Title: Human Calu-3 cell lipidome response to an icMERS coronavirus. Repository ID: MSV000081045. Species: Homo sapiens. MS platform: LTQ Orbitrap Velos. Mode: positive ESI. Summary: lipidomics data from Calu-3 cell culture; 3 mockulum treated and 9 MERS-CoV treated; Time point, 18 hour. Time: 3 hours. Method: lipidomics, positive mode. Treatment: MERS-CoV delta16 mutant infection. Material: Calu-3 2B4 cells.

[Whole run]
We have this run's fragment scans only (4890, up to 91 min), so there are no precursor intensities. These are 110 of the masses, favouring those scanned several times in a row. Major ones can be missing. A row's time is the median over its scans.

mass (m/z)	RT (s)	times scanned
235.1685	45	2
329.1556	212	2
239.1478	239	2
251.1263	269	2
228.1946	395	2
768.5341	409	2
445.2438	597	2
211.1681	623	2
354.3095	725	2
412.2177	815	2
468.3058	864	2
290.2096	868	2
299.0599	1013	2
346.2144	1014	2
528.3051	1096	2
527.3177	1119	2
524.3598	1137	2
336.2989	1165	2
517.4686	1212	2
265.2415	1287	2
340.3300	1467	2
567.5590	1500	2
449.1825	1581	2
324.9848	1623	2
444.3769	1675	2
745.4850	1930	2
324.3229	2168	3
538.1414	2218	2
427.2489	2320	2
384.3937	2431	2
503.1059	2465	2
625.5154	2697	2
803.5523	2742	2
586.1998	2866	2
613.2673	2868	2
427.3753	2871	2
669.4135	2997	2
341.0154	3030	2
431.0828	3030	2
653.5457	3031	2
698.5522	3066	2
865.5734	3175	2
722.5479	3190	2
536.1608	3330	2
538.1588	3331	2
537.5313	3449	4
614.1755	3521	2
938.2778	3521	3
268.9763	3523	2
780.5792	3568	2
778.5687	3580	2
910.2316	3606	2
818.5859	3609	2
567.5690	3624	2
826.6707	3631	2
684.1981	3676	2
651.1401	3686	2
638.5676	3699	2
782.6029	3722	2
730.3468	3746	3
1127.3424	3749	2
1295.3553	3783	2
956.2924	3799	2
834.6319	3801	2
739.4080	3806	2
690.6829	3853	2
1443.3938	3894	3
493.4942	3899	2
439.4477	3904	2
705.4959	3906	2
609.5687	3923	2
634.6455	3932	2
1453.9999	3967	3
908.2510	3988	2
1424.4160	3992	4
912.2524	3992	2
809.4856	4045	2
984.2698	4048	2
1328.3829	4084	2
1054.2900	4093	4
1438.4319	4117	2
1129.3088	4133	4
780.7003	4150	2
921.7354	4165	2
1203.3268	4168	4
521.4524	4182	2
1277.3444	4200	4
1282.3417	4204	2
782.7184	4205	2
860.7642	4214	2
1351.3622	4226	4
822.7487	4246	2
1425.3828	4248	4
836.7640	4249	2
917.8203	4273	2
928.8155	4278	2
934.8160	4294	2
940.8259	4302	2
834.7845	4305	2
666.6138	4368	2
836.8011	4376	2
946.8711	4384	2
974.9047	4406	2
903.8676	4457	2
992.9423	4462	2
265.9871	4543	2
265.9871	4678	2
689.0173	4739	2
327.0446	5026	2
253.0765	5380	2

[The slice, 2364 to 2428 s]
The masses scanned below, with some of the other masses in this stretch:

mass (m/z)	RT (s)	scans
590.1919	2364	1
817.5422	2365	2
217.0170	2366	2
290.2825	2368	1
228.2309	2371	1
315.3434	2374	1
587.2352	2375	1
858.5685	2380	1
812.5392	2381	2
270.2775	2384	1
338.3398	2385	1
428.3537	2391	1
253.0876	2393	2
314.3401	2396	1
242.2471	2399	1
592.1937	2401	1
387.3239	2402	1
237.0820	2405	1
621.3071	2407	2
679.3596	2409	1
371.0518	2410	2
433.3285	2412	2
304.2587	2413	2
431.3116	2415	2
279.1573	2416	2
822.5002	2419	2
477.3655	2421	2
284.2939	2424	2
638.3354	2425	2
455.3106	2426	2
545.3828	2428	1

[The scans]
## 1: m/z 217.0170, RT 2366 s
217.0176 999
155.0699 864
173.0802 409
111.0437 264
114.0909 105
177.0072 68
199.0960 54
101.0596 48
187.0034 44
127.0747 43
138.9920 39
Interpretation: Fragments with one fitting formula: 111.0437 C6H7O2+. No formula scored well. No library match.

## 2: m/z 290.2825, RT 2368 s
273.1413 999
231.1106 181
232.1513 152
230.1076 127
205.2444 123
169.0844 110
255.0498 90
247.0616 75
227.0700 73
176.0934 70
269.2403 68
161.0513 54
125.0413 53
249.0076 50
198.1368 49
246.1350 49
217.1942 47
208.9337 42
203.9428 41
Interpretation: Ion formula probably C20H36N+. Some main peaks are unassigned, so the spectrum may be mixed.

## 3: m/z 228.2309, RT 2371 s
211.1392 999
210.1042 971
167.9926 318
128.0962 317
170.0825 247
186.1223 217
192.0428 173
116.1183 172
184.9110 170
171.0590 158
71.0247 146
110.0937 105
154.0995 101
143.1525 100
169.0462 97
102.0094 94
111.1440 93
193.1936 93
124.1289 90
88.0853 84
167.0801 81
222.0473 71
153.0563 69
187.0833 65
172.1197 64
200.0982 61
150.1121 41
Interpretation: Ion formula probably C14H30NO+. This scan alone may not settle the call. Some main peaks are unassigned, so the spectrum may be mixed.

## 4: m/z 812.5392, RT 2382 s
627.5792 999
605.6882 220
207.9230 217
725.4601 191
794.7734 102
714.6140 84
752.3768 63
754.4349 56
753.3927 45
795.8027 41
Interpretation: Ion formula probably C44H79NO10P+.

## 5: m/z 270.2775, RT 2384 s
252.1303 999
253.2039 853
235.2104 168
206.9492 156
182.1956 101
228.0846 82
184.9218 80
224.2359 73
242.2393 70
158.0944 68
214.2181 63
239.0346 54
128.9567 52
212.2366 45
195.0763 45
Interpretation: Ion formula probably C17H36NO+. Some main peaks are unassigned, so the spectrum may be mixed.

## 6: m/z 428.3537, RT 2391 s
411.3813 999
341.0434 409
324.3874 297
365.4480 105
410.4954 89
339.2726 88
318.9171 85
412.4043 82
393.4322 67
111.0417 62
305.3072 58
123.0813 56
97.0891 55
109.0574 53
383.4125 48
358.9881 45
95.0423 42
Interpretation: Ion formula probably C25H50NO2S+. This scan alone may not settle the call. Some main peaks are unassigned, so the spectrum may be mixed.

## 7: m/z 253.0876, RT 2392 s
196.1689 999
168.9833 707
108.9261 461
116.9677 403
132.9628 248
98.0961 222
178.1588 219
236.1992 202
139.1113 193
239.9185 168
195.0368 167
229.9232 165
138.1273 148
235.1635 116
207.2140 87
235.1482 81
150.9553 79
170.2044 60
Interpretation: Fragments with one fitting formula: 139.1113 C9H15O+. No formula scored well. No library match.

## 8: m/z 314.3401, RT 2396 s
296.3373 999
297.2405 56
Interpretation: Ion formula C20H44NO+; adduct and structure open. This scan alone may not settle the call.

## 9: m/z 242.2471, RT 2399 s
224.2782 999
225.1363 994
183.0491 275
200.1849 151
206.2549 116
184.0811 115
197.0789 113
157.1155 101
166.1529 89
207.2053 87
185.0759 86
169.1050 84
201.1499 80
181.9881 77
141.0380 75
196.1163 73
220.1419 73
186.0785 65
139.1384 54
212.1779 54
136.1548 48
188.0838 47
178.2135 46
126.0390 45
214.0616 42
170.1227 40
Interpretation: Ion formula probably C15H32NO+. This scan alone may not settle the call. Some main peaks are unassigned, so the spectrum may be mixed.

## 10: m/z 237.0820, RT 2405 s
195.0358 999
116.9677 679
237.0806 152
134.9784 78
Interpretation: Reads as inorganic or metal-containing ion. Confidence 0.93.

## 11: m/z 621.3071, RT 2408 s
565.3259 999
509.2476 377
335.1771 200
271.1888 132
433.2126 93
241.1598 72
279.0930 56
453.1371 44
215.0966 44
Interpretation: Ion formula C33H51O7P2+; adduct and structure open. This scan alone may not settle the call.

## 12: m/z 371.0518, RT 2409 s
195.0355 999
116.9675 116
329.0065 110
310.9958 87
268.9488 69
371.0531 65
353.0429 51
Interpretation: Reads as metal adduct ion. Confidence 0.78.

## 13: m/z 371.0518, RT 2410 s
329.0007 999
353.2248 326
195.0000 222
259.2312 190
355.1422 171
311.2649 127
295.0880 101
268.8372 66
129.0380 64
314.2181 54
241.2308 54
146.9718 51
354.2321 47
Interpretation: Reads as metal adduct ion. This scan alone may not settle the call. Confidence 0.76.

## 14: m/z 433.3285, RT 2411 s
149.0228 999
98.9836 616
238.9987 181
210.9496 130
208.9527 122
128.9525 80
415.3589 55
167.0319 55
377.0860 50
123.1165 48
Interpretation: Ion formula probably C27H45O4+.

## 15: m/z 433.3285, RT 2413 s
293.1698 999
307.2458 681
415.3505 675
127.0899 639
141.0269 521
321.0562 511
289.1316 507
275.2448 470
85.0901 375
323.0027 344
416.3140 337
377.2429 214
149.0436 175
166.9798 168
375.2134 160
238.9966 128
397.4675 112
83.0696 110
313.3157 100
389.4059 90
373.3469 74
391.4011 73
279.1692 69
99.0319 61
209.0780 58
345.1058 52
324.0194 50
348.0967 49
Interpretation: Ion formula probably C27H45O4+. This scan alone may not settle the call. Some main peaks are unassigned, so the spectrum may be mixed.

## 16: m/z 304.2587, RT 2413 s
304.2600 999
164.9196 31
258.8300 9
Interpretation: Ion formula C18H35NNaO+; adduct and structure open. Another ion of the same compound would help confirm this.

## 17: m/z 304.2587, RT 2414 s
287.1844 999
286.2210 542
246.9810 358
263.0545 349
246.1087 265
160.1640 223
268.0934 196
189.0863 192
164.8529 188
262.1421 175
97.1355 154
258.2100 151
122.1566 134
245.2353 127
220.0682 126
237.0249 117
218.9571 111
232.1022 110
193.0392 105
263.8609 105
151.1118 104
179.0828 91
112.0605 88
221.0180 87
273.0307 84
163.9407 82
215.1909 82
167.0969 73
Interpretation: Ion formula C18H35NNaO+; adduct and structure open. Another ion of the same compound would help confirm this. Some main peaks are unassigned, so the spectrum may be mixed.

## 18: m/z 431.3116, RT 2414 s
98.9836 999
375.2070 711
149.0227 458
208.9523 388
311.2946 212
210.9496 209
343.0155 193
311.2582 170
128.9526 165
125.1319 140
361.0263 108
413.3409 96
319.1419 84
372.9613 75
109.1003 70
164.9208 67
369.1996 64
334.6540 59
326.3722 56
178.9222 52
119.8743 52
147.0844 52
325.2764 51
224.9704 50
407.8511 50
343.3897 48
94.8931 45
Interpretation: Fragments with one fitting formula: 125.1319 C9H17+, 109.1003 C8H13+. No formula scored well. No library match.

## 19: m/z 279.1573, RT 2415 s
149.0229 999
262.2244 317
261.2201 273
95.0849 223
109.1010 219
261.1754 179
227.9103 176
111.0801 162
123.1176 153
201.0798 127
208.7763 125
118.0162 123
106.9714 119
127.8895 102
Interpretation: Ion C16H23O4+, likely [M+H]+ of C16H22O4; structure open.

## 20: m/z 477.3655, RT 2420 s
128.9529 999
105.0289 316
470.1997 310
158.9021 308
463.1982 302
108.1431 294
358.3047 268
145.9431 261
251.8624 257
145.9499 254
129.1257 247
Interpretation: Ion formula probably C28H49N2O4+. This scan alone may not settle the call.

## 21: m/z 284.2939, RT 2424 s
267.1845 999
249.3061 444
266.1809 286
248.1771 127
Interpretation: Ion formula probably C18H38NO+. This scan alone may not settle the call. Some main peaks are unassigned, so the spectrum may be mixed.

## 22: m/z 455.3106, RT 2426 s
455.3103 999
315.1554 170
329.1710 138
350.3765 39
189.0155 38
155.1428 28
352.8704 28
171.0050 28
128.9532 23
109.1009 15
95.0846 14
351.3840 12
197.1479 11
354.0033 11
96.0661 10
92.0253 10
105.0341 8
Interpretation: Ion C27H44NaO4+, likely [M+Na]+ of C27H44O4; structure open. Confidence 0.79.
Annotated peaks:
  95.0846: C7H11+
  105.0341: C7H5O+
  109.1009: C8H13+
  155.1428: C10H19O+
  189.0155: C8H6NaO4+
  315.1554: C17H24NaO4+
  329.1710: C18H26NaO4+
  455.3103: precursor
Chance of each structure for C27H44O4 [M+Na]+:
  0.45 2-O-decyl 1-O-nonyl benzene-1,2-dicarboxylate, CCCCCCCCCCOC(=O)c1ccccc1C(=O)OCCCCCCCCC
  0.08 CC(C)CCCCCCCOC(=O)c1ccccc1C(=O)OCCCCCCC(C)C
  0.05 2-O-(8-methylnonyl) 1-O-nonyl benzene-1,2-dicarboxylate, CCCCCCCCCOC(=O)c1ccccc1C(=O)OCCCCCCCC(C)C
  0.03 1-O-decyl 2-O-(7-methyloctyl) benzene-1,2-dicarboxylate, CCCCCCCCCCOC(=O)c1ccccc1C(=O)OCCCCCCC(C)C
  0.39 other

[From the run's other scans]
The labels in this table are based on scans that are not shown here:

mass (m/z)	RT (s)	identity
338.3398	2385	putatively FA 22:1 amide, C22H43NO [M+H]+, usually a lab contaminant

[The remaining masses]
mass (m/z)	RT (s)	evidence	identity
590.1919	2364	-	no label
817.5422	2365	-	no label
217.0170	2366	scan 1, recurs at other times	no label (perhaps background, or a peak's tail)
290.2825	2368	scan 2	tentatively C20H36N+ (the spectrum may be mixed)
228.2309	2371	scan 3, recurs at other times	tentatively C14H30NO+ (the spectrum may be mixed) (perhaps background, or a peak's tail)
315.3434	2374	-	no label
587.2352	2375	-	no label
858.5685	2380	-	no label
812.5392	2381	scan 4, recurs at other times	tentatively C44H79NO10P+ (perhaps background, or a peak's tail)
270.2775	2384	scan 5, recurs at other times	tentatively C17H36NO+ (the spectrum may be mixed) (perhaps background, or a peak's tail)
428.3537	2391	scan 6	tentatively C25H50NO2S+ (the spectrum may be mixed)
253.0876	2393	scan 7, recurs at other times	no label (perhaps background, or a peak's tail)
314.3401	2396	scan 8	probably C20H44NO+
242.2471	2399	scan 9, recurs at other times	tentatively C15H32NO+ (the spectrum may be mixed) (perhaps background, or a peak's tail)
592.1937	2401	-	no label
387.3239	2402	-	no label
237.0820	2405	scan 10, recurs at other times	probably an inorganic or metal-containing ion (perhaps background, or a peak's tail)
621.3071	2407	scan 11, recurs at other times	probably C33H51O7P2+ (perhaps background, or a peak's tail)
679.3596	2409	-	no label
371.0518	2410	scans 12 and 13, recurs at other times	probably a metal adduct ion (perhaps background, or a peak's tail)
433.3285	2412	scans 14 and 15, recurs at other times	tentatively C27H45O4+ (perhaps background, or a peak's tail)
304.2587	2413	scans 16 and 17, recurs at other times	probably C18H35NNaO+ (perhaps background, or a peak's tail)
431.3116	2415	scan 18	no label
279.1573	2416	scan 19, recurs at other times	probably C16H22O4 [M+H]+ (perhaps background, or a peak's tail)
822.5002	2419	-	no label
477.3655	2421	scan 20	tentatively C28H49N2O4+
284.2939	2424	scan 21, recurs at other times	tentatively C18H38NO+ (the spectrum may be mixed) (perhaps background, or a peak's tail)
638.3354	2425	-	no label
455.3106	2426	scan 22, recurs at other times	probably C27H44O4 [M+Na]+ (perhaps background, or a peak's tail)
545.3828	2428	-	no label